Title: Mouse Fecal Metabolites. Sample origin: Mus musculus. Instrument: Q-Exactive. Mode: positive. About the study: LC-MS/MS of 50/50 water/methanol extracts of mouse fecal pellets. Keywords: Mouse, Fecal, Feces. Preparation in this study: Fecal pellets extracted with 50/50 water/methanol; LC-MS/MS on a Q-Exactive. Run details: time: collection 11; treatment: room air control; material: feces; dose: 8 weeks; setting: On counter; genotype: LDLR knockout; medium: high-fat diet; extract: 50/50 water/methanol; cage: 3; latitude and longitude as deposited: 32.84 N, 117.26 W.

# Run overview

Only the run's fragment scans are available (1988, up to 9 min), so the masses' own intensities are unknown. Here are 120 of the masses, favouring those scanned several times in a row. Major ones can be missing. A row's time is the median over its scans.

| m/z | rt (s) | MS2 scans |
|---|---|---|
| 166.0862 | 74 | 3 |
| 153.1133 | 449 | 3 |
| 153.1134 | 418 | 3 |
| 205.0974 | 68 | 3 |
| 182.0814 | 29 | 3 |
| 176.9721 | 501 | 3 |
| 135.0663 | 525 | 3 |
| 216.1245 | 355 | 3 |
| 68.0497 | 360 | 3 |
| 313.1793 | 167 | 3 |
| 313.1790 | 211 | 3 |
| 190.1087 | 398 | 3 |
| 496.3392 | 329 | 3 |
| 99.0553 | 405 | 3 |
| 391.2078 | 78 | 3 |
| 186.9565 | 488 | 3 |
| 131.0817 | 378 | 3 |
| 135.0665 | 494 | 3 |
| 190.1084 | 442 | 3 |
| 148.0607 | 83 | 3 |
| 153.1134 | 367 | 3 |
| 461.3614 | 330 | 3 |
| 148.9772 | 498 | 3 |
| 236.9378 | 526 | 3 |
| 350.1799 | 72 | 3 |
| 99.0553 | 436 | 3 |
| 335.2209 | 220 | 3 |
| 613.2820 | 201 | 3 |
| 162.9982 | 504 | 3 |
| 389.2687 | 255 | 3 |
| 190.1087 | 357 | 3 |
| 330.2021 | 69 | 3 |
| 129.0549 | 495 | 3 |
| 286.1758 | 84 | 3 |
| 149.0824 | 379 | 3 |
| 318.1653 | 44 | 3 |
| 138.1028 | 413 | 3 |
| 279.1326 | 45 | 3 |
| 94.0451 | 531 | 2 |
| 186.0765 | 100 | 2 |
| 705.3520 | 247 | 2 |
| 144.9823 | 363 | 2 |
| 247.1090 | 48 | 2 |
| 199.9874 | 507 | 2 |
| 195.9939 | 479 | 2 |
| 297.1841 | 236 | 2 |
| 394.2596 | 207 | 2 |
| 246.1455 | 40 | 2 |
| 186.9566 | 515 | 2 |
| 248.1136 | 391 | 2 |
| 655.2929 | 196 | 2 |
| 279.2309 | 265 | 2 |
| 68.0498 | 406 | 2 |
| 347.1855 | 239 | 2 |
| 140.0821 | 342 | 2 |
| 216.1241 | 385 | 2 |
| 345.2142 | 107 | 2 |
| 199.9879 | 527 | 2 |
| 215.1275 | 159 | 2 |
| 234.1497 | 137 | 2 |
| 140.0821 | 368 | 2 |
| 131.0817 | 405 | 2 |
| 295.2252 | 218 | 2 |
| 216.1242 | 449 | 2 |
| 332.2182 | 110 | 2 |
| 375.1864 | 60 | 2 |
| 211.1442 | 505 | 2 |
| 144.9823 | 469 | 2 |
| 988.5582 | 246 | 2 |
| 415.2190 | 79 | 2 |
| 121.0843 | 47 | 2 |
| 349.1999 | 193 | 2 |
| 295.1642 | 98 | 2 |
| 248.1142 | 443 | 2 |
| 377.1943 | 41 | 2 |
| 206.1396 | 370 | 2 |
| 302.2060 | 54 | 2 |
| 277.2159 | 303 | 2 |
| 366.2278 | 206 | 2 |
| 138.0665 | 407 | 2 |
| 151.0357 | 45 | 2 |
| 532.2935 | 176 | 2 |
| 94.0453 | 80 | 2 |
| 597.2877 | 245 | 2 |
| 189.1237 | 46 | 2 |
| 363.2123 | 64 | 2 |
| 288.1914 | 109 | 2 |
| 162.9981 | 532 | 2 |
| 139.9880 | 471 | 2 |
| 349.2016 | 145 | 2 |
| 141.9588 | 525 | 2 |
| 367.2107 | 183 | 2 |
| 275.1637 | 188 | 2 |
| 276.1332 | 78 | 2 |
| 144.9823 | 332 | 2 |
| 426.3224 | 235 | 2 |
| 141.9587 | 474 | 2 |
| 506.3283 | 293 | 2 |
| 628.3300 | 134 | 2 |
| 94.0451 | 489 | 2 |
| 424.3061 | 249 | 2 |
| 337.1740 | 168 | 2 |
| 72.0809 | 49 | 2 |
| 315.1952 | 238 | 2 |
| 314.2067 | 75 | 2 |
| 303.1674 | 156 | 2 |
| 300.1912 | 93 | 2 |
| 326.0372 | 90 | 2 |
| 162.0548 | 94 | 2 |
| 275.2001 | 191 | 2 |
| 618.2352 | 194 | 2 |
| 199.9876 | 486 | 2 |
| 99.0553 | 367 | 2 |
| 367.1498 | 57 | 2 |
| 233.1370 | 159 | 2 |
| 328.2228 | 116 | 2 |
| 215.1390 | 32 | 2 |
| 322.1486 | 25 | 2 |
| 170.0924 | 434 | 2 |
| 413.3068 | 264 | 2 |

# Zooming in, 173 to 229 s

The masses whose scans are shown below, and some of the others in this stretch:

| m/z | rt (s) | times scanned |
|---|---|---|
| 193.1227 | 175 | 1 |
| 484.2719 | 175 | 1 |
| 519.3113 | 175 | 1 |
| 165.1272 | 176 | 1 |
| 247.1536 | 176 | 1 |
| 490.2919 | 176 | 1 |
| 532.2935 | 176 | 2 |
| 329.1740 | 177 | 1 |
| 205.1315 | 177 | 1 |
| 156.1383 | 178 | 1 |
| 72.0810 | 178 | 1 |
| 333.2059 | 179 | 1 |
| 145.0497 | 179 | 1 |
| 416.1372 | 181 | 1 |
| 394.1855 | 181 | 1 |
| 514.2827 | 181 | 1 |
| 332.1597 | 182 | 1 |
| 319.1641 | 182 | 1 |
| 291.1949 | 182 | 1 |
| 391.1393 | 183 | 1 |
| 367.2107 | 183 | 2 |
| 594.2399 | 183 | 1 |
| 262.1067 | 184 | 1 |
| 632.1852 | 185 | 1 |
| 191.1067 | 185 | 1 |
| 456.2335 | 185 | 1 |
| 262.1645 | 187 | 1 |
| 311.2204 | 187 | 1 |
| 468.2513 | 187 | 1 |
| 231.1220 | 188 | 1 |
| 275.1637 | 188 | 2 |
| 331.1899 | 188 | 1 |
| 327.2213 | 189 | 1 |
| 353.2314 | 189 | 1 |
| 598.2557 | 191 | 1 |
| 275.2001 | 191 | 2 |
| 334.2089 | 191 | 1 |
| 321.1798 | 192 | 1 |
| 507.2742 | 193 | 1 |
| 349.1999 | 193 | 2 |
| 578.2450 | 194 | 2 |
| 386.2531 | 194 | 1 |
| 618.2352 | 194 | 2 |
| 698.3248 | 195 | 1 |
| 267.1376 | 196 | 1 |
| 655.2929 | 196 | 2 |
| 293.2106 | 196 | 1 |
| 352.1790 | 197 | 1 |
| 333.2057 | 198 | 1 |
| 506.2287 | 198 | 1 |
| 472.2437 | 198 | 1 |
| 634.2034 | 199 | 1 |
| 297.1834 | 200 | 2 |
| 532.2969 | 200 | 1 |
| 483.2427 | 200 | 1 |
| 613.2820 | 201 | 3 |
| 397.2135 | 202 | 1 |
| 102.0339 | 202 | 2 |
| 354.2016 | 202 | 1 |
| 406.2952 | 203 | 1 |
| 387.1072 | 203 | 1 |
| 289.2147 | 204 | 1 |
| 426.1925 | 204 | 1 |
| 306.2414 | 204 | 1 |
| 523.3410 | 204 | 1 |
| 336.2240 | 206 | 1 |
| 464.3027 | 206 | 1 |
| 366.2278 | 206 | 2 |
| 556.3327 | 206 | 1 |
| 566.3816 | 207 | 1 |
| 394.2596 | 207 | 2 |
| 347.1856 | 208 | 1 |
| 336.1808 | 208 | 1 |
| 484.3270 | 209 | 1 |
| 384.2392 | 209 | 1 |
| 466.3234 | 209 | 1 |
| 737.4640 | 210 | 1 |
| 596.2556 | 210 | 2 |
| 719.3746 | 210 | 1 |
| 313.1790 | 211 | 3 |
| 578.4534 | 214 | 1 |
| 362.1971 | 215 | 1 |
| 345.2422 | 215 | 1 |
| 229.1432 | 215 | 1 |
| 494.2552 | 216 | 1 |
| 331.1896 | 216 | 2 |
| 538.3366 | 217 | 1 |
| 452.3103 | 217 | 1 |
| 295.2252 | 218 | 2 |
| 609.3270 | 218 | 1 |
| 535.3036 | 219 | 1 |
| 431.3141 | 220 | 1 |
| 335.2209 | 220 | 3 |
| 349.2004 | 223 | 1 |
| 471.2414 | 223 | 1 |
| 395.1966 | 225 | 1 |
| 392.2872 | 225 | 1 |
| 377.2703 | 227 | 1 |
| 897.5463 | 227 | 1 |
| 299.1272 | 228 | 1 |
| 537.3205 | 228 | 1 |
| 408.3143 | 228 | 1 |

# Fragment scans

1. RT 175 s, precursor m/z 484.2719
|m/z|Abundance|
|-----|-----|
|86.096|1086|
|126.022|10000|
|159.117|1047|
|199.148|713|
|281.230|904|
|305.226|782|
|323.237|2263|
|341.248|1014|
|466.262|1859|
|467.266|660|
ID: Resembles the [M+H-H2O]+ spectrum of taurohyocholic acid (CC(CCC(=O)NCCS(=O)(=O)O)C1CCC2C3C(O)C(O)C4CC(O)CCC4(C)C3CCC12C, m/z 498.2884); the precursor differs by -CH2. Ion formula C25H42NO6S+. The scaffold is a hypothesis.
Fragment ions:
126.022 C2H8NO3S+
159.117 C12H15+
199.148 C15H19+
305.226 C23H29+
323.237 C23H31O+
341.248 C23H33O2+
466.262 C25H40NO5S+

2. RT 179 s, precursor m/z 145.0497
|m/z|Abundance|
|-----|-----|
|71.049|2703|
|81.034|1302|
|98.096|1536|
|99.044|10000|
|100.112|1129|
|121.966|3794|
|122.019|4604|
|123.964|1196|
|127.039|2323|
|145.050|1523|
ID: Composition C6H9O4+; not identified further.
Fragment ions:
71.049 C4H7O+
81.034 C5H5O+
99.044 C5H7O2+
127.039 C6H7O3+
145.050 C6H9O4+ precursor

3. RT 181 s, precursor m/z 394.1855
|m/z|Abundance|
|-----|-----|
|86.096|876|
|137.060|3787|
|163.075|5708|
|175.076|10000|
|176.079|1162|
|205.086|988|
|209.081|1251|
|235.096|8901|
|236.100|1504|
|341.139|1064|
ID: Likely formula C20H24O7 ([M+NH4]+, ion C20H28NO7+).
Fragment ions:
137.060 C8H9O2+
163.075 C10H11O2+
175.076 C11H11O2+
205.086 C12H13O3+
209.081 C11H13O4+
235.096 C13H15O4+
341.139 C20H21O5+

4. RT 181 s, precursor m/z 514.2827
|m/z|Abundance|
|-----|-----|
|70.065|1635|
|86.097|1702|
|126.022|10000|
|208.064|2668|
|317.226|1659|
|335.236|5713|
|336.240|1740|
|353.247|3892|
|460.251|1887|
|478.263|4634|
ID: Tentatively 7-oxo-taurodeoxycholate, CC(CCC(=O)NCCS(=O)(=O)O)C1CCC2C3C(=O)CC4CC(O)CCC4(C)C3CC(O)C12C (C26H43NO7S, [M+H]+). Likely class: Steroids and steroid derivatives.
Ranked candidates for C26H43NO7S [M+H]+:
7-oxo-taurodeoxycholate, CC(CCC(=O)NCCS(=O)(=O)O)C1CCC2C3C(=O)CC4CC(O)CCC4(C)C3CC(O)C12C (66%)
other (34%)
Fragment ions:
70.065 C4H8N+
86.097 C5H12N+
126.022 C2H8NO3S+
208.064 C7H14NO4S+
317.226 C24H29+
335.236 C24H31O+
353.247 C24H33O2+
460.251 C26H38NO4S+
478.263 C26H40NO5S+

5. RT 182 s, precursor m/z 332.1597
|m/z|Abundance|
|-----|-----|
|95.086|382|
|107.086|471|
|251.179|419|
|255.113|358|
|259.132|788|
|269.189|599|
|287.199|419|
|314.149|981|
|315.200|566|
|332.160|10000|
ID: Likely formula C17H21N3O4 ([M+H]+, ion C17H22N3O4+). This scan alone may not settle the call.
Ranked candidates for C17H18N2O4 [M+NH4]+:
DMCM, CCc1c(C(=O)OC)ncc2[nH]c3cc(OC)c(OC)cc3c12 (15%)
other (85%)
Fragment ions:
95.086 C7H11+
107.086 C8H11+
255.113 C15H15N2O2+
259.132 C16H19O3+
314.149 C17H20N3O3+
332.160 C17H22N3O4+ precursor

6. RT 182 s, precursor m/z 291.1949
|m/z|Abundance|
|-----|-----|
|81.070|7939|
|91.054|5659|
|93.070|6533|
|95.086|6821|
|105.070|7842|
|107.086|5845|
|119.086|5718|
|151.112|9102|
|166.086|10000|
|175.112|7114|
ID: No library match. No formula scored well. Small ions: 119.086 C9H11+, 107.086 C8H11+, 105.070 C8H9+, 95.086 C7H11+, 93.070 C7H9+, 91.054 C7H7+, 81.070 C6H9+. Possible markers: 91.054 (benzyl or tropylium).

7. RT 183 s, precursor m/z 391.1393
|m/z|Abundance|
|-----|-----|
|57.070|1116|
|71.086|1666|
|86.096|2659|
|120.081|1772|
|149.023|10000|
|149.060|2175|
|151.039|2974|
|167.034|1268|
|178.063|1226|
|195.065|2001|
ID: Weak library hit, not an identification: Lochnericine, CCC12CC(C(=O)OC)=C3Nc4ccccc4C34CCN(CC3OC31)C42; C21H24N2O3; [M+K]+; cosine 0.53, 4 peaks. No formula scored well. Small ions: 120.081 C8H10N+, 86.096 C5H12N+, 71.086 C5H11+, 57.070 C4H9+. Possible markers: 120.081 (phenylalanine immonium), 86.096 (leucine or isoleucine immonium).

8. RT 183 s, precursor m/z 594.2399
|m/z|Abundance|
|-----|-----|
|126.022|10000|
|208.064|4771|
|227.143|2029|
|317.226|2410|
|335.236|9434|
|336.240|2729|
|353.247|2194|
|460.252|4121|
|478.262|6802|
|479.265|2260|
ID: Likely formula C26H43NO10S2 ([M+H]+, ion C26H44NO10S2+). Likely class: Steroids and steroid derivatives.
Fragment ions:
126.022 C2H8NO3S+
208.064 C7H14NO4S+
227.143 C16H19O+
317.226 C24H29+
335.236 C24H31O+
353.247 C24H33O2+

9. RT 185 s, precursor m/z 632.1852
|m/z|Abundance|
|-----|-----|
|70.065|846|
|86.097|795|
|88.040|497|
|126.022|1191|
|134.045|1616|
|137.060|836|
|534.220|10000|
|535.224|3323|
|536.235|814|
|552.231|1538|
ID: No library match. No formula scored well. Losses from the precursor: SO3 to 552.231. Small ions: 86.097 C5H12N+, 70.065 C4H8N+.

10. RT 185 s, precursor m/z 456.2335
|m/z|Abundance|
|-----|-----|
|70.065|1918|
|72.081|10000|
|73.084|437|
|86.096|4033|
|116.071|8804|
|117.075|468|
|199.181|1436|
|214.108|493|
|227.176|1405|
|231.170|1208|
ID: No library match. Candidate ion formulas, none certain: C21H34N3O8+, score 0.14. Small ions: 116.071 C5H10NO2+, 86.096 C5H12N+, 72.081 C4H10N+, 70.065 C4H8N+. Possible markers: 86.096 (leucine or isoleucine immonium), 70.065 (proline immonium).

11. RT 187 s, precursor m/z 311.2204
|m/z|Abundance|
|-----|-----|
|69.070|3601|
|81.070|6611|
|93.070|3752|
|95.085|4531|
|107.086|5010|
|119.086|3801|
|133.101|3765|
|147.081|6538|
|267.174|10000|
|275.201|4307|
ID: Composition C18H31O4+; not identified further.
Fragment ions:
69.070 C5H9+
81.070 C6H9+
93.070 C7H9+
95.085 C7H11+
107.086 C8H11+
119.086 C9H11+
133.101 C10H13+
147.081 C10H11O+
275.201 C18H27O2+

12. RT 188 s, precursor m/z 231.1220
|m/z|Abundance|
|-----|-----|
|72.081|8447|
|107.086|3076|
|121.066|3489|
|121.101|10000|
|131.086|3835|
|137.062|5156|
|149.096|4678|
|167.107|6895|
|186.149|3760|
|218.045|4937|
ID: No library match. No formula scored well. Losses from the precursor: CH2O2 + H2O to 167.107. Small ions: 131.086 C10H11+, 121.101 C9H13+, 107.086 C8H11+, 72.081 C4H10N+.

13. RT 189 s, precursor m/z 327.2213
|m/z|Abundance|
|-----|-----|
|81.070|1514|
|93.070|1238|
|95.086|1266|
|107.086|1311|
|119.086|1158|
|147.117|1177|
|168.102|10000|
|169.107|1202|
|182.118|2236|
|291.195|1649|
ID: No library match. No formula scored well. Small ions: 147.117 C11H15+, 119.086 C9H11+, 107.086 C8H11+, 95.086 C7H11+, 93.070 C7H9+, 81.070 C6H9+.

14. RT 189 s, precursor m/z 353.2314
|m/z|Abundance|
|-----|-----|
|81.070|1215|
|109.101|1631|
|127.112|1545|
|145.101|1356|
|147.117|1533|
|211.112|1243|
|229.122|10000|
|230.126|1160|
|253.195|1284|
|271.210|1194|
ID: Likely formula C20H32O5 ([M+H]+, ion C20H33O5+). Much of the strong signal is not assigned to this ion.

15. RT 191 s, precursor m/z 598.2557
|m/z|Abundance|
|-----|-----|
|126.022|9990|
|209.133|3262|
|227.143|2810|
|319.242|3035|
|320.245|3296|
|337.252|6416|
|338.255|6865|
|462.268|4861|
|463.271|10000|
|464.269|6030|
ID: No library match. No formula scored well.

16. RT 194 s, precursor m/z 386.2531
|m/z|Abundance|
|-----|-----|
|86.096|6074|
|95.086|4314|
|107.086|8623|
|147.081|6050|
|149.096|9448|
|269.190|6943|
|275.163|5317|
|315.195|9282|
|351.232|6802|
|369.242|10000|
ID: Ion formula probably C20H36NO6+.
Fragment ions:
95.086 C7H11+
107.086 C8H11+
147.081 C10H11O+
149.096 C10H13O+
269.190 C19H25O+
275.163 C17H23O3+
315.195 C20H27O3+

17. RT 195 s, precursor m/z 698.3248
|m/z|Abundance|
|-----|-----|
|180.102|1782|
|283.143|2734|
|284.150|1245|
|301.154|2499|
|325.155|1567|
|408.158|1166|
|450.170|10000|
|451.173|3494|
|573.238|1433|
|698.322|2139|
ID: Likely formula C35H47N5O8S ([M+H]+, ion C35H48N5O8S+). Likely class: Tetrapyrroles and derivatives.
Fragment ions:
180.102 C10H14NO2+
698.322 C35H48N5O8S+ precursor

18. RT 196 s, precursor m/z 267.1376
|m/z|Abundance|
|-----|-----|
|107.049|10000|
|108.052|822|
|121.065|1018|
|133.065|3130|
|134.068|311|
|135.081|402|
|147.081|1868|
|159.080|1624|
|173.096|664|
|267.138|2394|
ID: Likely formula C18H18O2 ([M+H]+, ion C18H19O2+).
Ranked candidates for C18H18O2 [M+H]+:
4b,5,6,10b,11,12-hexahydrochrysene-2,8-diol, Oc1ccc2c(c1)CCC1c3ccc(O)cc3CCC21 (8%)
Oc1ccc2c(c1)CCC1(C2)Cc2ccc(O)cc2C1 (5%)
Oc1ccc2c(c1)CC1(CC2)Cc2ccc(O)cc2C1 (4%)
other (83%)
Fragment ions:
107.049 C7H7O+
121.065 C8H9O+
133.065 C9H9O+
135.081 C9H11O+
147.081 C10H11O+
159.080 C11H11O+
173.096 C12H13O+
267.138 C18H19O2+ precursor

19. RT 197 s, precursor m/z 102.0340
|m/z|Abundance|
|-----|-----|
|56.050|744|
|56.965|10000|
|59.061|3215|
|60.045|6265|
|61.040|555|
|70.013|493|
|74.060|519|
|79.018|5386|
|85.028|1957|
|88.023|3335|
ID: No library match. No formula scored well.

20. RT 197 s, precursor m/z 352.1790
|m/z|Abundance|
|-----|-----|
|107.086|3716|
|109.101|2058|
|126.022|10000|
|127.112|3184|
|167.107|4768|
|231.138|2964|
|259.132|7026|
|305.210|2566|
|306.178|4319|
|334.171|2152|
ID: Likely formula C15H29NO6S ([M+H]+, ion C15H30NO6S+).
Ranked candidates for C15H29NO6S [M+H]+:
O=C(O)CCCCCCCCCCCC(=O)NCCS(=O)(=O)O (in silico) (16%)
other (84%)
Fragment ions:
107.086 C8H11+
109.101 C8H13+
126.022 C2H8NO3S+
127.112 C8H15O+
167.107 C10H15O2+
334.171 C15H28NO5S+

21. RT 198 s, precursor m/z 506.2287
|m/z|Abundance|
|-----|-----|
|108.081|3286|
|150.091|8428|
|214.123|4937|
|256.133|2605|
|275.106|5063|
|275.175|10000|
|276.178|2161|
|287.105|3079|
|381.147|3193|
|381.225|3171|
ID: Ion formula probably C20H36N5O8S+. This spectrum alone may not be enough to confirm it.
Fragment ions:
108.081 C7H10N+
150.091 C9H12NO+
214.123 C14H16NO+
275.175 C16H23N2O2+
287.105 C12H19N2O4S+
381.225 C16H33N2O8+

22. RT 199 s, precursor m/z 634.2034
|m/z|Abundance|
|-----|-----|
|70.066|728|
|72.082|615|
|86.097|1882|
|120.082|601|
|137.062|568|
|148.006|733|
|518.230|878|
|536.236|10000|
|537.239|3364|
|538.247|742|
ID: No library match. No formula scored well. Small ions: 86.097 C5H12N+, 72.082 C4H10N+, 70.066 C4H8N+. Possible markers: 86.097 (leucine or isoleucine immonium).

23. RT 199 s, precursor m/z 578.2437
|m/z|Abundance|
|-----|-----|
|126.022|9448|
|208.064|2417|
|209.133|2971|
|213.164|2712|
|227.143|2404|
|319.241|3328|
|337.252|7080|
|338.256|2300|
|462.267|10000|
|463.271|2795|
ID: Tentatively 3-Sulfocholyltaurine, CC(CCC(=O)NCCS(=O)(=O)O)C1CCC2C3C(O)CC4CC(OS(=O)(=O)O)CCC4(C)C3CC(O)C12C or a related isomer (C26H45NO10S2, [M+H-H2O]+). Likely class: Steroids and steroid derivatives.
Ranked candidates:
3-Sulfocholyltaurine, CC(CCC(=O)NCCS(=O)(=O)O)C1CCC2C3C(O)CC4CC(OS(=O)(=O)O)CCC4(C)C3CC(O)C12C as [M+H-H2O]+ (20%)
CC(CCC(=O)NCCS(=O)(=O)O)C1CCC2C3C(OS(=O)(=O)O)CC4CC(O)CCC4(C)C3CC(O)C12C as [M+H-H2O]+ (7%)
CC(CCC(=O)NCCS(=O)(=O)O)C1CCC2C3C(O)C=C4CC(OS(=O)(=O)O)CCC4(C)C3CCC12C as [M+H]+ (6%)
other (67%)
Fragment ions:
126.022 C2H8NO3S+
208.064 C7H14NO4S+
209.133 C16H17+
213.164 C16H21+
227.143 C16H19O+
319.241 C24H31+
337.252 C24H33O+

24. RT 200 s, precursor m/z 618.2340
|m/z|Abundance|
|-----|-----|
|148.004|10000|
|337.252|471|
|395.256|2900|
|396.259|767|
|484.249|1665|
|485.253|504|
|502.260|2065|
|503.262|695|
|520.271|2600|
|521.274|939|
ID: Tentatively 3-Sulfocholyltaurine, CC(CCC(=O)NCCS(=O)(=O)O)C1CCC2C3C(O)CC4CC(OS(=O)(=O)O)CCC4(C)C3CC(O)C12C or a related isomer (C26H45NO10S2, [M+Na]+). Likely class: Steroids and steroid derivatives.
Ranked candidates for C26H45NO10S2 [M+Na]+:
3-Sulfocholyltaurine, CC(CCC(=O)NCCS(=O)(=O)O)C1CCC2C3C(O)CC4CC(OS(=O)(=O)O)CCC4(C)C3CC(O)C12C (14%)
CC(CCC(=O)NCCS(=O)(=O)O)C1CCC2C3C(OS(=O)(=O)O)CC4CC(O)CCC4(C)C3CC(O)C12C (9%)
CC(CCC(=O)NCCS(=O)(=O)O)C1CCC2C3C(OS(=O)(=O)O)C(O)C4CC(O)CCC4(C)C3CCC12C (7%)
other (70%)
Fragment ions:
520.271 C26H43NNaO6S+

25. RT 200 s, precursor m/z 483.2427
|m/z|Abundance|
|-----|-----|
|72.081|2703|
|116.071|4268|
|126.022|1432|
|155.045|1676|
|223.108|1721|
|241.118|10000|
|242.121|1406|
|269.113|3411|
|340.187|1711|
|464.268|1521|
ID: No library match. No formula scored well. Small ions: 116.071 C5H10NO2+, 72.081 C4H10N+.

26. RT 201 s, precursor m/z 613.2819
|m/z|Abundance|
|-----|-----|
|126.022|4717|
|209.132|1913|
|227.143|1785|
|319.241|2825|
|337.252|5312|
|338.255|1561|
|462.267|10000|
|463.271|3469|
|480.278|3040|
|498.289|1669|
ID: Tentatively 3-Sulfocholyltaurine, CC(CCC(=O)NCCS(=O)(=O)O)C1CCC2C3C(O)CC4CC(OS(=O)(=O)O)CCC4(C)C3CC(O)C12C or a related isomer (C26H45NO10S2, [M+NH4]+). Likely class: Steroids and steroid derivatives.
Ranked candidates for C26H45NO10S2 [M+NH4]+:
3-Sulfocholyltaurine, CC(CCC(=O)NCCS(=O)(=O)O)C1CCC2C3C(O)CC4CC(OS(=O)(=O)O)CCC4(C)C3CC(O)C12C (28%)
CC(CCC(=O)NCCS(=O)(=O)O)C1CCC2C3C(OS(=O)(=O)O)CC4CC(O)CCC4(C)C3CC(O)C12C (14%)
CC(CCC(=O)NCCS(=O)(=O)O)C1CCC2C3C(O)CC4CC(O)CCC4(C)C3CC(OS(=O)(=O)O)C12C (in silico) (3%)
other (55%)
Fragment ions:
126.022 C2H8NO3S+
227.143 C16H19O+
498.289 C23H48NO6S2+

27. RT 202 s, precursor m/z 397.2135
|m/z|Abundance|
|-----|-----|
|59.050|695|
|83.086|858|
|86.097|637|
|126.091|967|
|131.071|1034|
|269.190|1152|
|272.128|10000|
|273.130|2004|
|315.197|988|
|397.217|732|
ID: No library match. No formula scored well. Small ions: 86.097 C5H12N+, 83.086 C6H11+, 59.050 C3H7O+.

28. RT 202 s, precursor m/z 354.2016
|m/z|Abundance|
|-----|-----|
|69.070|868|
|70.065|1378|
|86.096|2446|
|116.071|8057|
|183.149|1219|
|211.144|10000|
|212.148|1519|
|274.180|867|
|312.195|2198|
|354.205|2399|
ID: Likely formula C17H27N3O5 ([M+H]+, ion C17H28N3O5+).
Fragment ions:
69.070 C5H9+
70.065 C4H8N+
86.096 C5H12N+
116.071 C5H10NO2+
183.149 C10H19N2O+
211.144 C11H19N2O2+
354.205 C17H28N3O5+ precursor

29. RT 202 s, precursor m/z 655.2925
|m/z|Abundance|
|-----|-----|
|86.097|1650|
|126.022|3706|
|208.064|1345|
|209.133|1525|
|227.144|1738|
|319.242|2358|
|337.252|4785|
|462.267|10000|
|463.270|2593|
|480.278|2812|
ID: Likely formula C28H47NO11S2 ([M+NH4]+, ion C28H51N2O11S2+). Likely class: Steroids and steroid derivatives.
Fragment ions:
86.097 C5H12N+
126.022 C2H8NO3S+
208.064 C7H14NO4S+
227.144 C16H19O+

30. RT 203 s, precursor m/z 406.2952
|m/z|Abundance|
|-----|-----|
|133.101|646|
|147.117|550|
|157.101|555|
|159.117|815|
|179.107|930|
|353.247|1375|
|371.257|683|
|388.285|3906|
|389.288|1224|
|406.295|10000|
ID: Likely formula C24H39NO4 ([M+H]+, ion C24H40NO4+). Likely class: Steroids and steroid derivatives.
Ranked candidates for C24H39NO4 [M+H]+:
CC(CCC(=O)O)C1CCC2C3C(=NO)CC4CC(O)CCC4(C)C3CCC12C (13%)
CC(CCC(=O)O)C1CCC2C3NC(=O)CC4CC(O)CCC4(C)C3CCC12C (10%)
CC(CCC(=O)O)C1CCC2C3CCC4CC(O)CCC4(C)C3CC(=O)NC12C (6%)
CC(CCC(=O)O)C1CCC2C3C(N)C(=O)C4CC(O)CCC4(C)C3CCC12C (in silico) (6%)
CC(CCC(=O)O)C1CCC2C1(C)CCC1C3(C)CCC(O)CC3CC(=O)C12N (4%)
other (61%)
Fragment ions:
133.101 C10H13+
147.117 C11H15+
157.101 C12H13+
159.117 C12H15+
179.107 C11H15O2+
353.247 C24H33O2+
371.257 C24H35O3+
388.285 C24H38NO3+
406.295 C24H40NO4+ precursor

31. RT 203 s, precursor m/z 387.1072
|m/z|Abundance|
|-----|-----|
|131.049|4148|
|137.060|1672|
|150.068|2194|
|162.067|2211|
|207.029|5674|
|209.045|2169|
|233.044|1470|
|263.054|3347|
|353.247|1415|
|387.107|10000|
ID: Likely formula C20H18O8 ([M+H]+, ion C20H19O8+). Likely class: Coumarinolignans.
Ranked candidates for C20H18O8 [M+H]+:
Cleomiscosin B, COc1cc(C2Oc3c(c(OC)cc4ccc(=O)oc34)OC2CO)ccc1O (13%)
Cleomiscosin A, COc1cc(C2Oc3c(OC)cc4ccc(=O)oc4c3OC2CO)ccc1O (12%)
other (75%)
Fragment ions:
131.049 C9H7O+
137.060 C8H9O2+
207.029 C10H7O5+
209.045 C10H9O5+
233.044 C12H9O5+
263.054 C13H11O6+
387.107 C20H19O8+ precursor

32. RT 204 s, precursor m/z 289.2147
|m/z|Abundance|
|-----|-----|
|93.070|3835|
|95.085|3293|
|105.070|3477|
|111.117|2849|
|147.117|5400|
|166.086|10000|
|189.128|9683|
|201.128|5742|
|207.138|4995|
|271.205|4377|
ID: Ion formula probably C19H29O2+. This scan alone may not settle the call.
Fragment ions:
93.070 C7H9+
95.085 C7H11+
105.070 C8H9+
111.117 C8H15+
147.117 C11H15+
189.128 C13H17O+
201.128 C14H17O+
207.138 C13H19O2+
271.205 C19H27O+

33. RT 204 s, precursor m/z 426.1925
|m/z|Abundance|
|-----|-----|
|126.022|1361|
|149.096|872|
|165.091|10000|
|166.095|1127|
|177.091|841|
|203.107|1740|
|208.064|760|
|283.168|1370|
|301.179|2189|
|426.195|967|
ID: Likely formula C21H31NO6S ([M+H]+, ion C21H32NO6S+).
Fragment ions:
126.022 C2H8NO3S+
149.096 C10H13O+
165.091 C10H13O2+
177.091 C11H13O2+
203.107 C13H15O2+
208.064 C7H14NO4S+
283.168 C19H23O2+
301.179 C19H25O3+
426.195 C21H32NO6S+ precursor

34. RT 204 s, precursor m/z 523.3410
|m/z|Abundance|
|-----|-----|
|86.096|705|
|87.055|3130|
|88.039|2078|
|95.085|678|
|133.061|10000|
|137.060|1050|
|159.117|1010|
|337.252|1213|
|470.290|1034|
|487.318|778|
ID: Likely formula C28H46N2O7 ([M+H]+, ion C28H47N2O7+). Likely class: Steroids and steroid derivatives.
Fragment ions:
86.096 C5H12N+
87.055 C3H7N2O+
88.039 C3H6NO2+
95.085 C7H11+
133.061 C4H9N2O3+
137.060 C8H9O2+
159.117 C12H15+
470.290 C28H40NO5+
487.318 C28H43N2O5+

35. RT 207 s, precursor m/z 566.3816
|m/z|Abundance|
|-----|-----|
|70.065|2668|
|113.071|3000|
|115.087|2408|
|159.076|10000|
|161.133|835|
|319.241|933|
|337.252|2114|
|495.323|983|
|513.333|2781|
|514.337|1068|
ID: Likely formula C30H51N3O7 ([M+H]+, ion C30H52N3O7+). Likely class: Steroids and steroid derivatives.
Ranked candidates for C30H51N3O7 [M+H]+:
Citrulline-gMCA, CC(CCC(=O)NC(CCCNC(N)=O)C(=O)O)C1CCC2C3C(O)C(O)C4CC(O)CCC4(C)C3CCC12C (in silico) (15%)
other (85%)
Fragment ions:
70.065 C4H8N+
113.071 C5H9N2O+
115.087 C5H11N2O+
159.076 C6H11N2O3+
161.133 C12H17+
495.323 C30H43N2O4+
513.333 C30H45N2O5+

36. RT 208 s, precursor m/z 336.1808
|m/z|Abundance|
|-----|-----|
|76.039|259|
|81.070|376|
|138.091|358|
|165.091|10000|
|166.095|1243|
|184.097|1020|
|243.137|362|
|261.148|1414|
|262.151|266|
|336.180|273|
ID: Likely formula C18H25NO5 ([M+H]+, ion C18H26NO5+). Likely class: Carboxylic acids and derivatives.
Ranked candidates for C18H25NO5 [M+H]+:
alpha-CEHC glycine, Cc1c(C)c2c(c(C)c1O)CCC(C)(CCC(=O)NCC(=O)O)O2 (47%)
other (53%)
Fragment ions:
165.091 C10H13O2+
184.097 C9H14NO3+
261.148 C16H21O3+
336.180 C18H26NO5+ precursor

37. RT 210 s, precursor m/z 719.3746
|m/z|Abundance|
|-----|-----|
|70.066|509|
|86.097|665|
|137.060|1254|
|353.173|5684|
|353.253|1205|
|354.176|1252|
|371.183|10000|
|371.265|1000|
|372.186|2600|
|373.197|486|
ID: Ion formula probably C40H56NaO10+. Likely class: Prenol lipids.
Fragment ions:
137.060 C8H9O2+
353.253 C17H37O7+

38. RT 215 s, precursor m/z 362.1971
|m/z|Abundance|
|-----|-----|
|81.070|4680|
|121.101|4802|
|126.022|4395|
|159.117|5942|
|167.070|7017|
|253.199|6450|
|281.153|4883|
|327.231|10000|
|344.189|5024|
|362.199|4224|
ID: Ion formula probably C20H28NO5+.
Fragment ions:
81.070 C6H9+
121.101 C9H13+
159.117 C12H15+
167.070 C9H11O3+
281.153 C19H21O2+
362.199 C20H28NO5+ precursor

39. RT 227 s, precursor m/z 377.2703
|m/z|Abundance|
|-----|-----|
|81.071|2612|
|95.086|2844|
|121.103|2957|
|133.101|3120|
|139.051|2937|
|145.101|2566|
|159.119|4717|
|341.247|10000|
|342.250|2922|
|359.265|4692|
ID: Likely formula C23H36O4 ([M+H]+, ion C23H37O4+). Likely class: Steroids and steroid derivatives.
Fragment ions:
81.071 C6H9+
95.086 C7H11+
133.101 C10H13+
145.101 C11H13+
341.247 C23H33O2+

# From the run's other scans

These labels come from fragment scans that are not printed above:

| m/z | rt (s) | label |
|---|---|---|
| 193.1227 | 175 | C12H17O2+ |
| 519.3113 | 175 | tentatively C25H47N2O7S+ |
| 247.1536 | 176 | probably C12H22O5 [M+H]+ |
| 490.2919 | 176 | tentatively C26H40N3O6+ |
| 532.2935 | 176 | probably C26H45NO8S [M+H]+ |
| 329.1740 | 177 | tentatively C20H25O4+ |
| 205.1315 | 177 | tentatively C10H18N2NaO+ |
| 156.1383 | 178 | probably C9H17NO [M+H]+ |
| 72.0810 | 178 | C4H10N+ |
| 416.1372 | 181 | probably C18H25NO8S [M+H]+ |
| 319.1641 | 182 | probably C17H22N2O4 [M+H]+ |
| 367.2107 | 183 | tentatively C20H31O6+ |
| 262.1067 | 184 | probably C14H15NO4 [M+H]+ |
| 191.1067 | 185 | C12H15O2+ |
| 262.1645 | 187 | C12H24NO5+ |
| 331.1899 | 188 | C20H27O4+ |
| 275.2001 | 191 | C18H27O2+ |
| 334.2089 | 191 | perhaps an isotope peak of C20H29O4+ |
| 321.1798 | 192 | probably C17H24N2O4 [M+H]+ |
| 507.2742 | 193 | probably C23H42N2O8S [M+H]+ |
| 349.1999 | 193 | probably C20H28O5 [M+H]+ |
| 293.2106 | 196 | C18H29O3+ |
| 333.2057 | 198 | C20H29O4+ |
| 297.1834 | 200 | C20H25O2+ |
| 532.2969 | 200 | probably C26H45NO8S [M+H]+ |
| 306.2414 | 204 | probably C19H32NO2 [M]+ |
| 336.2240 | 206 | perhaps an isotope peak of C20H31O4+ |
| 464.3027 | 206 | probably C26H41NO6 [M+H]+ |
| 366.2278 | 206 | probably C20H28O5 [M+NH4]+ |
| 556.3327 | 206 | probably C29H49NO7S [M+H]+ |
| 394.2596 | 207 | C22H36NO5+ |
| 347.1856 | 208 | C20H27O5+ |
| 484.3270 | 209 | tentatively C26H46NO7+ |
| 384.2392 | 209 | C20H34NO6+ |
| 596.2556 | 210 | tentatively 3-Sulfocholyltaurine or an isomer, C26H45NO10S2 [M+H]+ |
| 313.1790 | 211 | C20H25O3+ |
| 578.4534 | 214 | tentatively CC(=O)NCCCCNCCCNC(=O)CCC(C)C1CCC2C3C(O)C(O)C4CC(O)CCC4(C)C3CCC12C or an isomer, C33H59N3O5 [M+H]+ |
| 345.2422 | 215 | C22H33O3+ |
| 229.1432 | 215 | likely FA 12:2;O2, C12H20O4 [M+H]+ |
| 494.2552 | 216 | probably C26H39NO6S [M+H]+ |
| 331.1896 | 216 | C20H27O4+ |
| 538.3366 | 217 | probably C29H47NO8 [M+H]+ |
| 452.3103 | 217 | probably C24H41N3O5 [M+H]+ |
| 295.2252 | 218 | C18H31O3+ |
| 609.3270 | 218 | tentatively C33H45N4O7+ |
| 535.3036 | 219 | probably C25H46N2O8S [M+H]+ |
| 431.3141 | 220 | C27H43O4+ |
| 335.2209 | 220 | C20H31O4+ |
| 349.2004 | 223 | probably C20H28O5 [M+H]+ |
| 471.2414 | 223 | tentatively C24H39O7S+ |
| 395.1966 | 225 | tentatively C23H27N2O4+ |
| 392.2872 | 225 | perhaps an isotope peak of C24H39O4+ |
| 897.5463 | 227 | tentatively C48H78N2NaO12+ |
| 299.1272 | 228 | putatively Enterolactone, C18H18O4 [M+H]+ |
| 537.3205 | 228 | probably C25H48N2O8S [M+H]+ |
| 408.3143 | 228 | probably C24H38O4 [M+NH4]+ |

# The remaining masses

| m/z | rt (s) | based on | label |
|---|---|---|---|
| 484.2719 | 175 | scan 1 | C25H42NO6S+ |
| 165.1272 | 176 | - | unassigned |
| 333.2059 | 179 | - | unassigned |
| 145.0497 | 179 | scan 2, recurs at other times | C6H9O4+ (perhaps background, or a peak's tail) |
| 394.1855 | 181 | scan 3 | probably C20H24O7 [M+NH4]+ |
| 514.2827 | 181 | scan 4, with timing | tentatively 7-oxo-taurodeoxycholate, C26H43NO7S [M+H]+, though it may just be [M+H-H2O]+ of the molecule that gives 532.2935 (C26H45NO8S) |
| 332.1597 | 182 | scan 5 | probably C17H21N3O4 [M+H]+ |
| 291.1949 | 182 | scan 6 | unassigned |
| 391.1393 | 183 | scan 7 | unassigned |
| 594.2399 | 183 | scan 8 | probably C26H43NO10S2 [M+H]+ |
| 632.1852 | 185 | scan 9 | unassigned |
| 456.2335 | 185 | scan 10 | unassigned |
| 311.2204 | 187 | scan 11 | C18H31O4+ |
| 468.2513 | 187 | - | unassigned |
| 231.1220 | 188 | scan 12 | unassigned |
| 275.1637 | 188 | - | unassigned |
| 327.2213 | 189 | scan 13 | unassigned |
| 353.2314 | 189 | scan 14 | probably C20H32O5 [M+H]+ (the spectrum may be mixed) |
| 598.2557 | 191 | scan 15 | unassigned |
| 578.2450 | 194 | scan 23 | tentatively 3-Sulfocholyltaurine or an isomer, C26H45NO10S2 [M+H-H2O]+ |
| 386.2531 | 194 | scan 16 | tentatively C20H36NO6+ |
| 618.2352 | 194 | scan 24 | tentatively 3-Sulfocholyltaurine or an isomer, C26H45NO10S2 [M+Na]+ |
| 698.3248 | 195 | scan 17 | probably C35H47N5O8S [M+H]+ |
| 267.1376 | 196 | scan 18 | probably C18H18O2 [M+H]+ |
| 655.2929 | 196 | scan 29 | probably C28H47NO11S2 [M+NH4]+ |
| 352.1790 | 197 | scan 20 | probably C15H29NO6S [M+H]+ |
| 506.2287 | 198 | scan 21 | tentatively C20H36N5O8S+ |
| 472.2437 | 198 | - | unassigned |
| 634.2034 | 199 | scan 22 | unassigned |
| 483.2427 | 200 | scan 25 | unassigned |
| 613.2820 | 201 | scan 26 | tentatively 3-Sulfocholyltaurine or an isomer, C26H45NO10S2 [M+NH4]+ |
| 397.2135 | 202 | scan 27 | unassigned |
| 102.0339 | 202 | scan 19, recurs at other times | unassigned (perhaps background, or a peak's tail) |
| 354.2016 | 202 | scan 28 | probably C17H27N3O5 [M+H]+ |
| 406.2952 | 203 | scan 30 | probably C24H39NO4 [M+H]+ |
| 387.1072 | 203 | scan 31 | probably C20H18O8 [M+H]+ |
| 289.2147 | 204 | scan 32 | tentatively C19H29O2+ |
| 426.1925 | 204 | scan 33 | probably C21H31NO6S [M+H]+ |
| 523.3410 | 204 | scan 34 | probably C28H46N2O7 [M+H]+ |
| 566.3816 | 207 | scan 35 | probably C30H51N3O7 [M+H]+ |
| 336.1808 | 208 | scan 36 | probably C18H25NO5 [M+H]+ |
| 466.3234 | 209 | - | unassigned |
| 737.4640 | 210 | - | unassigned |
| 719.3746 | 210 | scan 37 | tentatively C40H56NaO10+ |
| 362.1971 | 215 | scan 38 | tentatively C20H28NO5+ |
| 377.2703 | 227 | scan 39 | probably C23H36O4 [M+H]+ |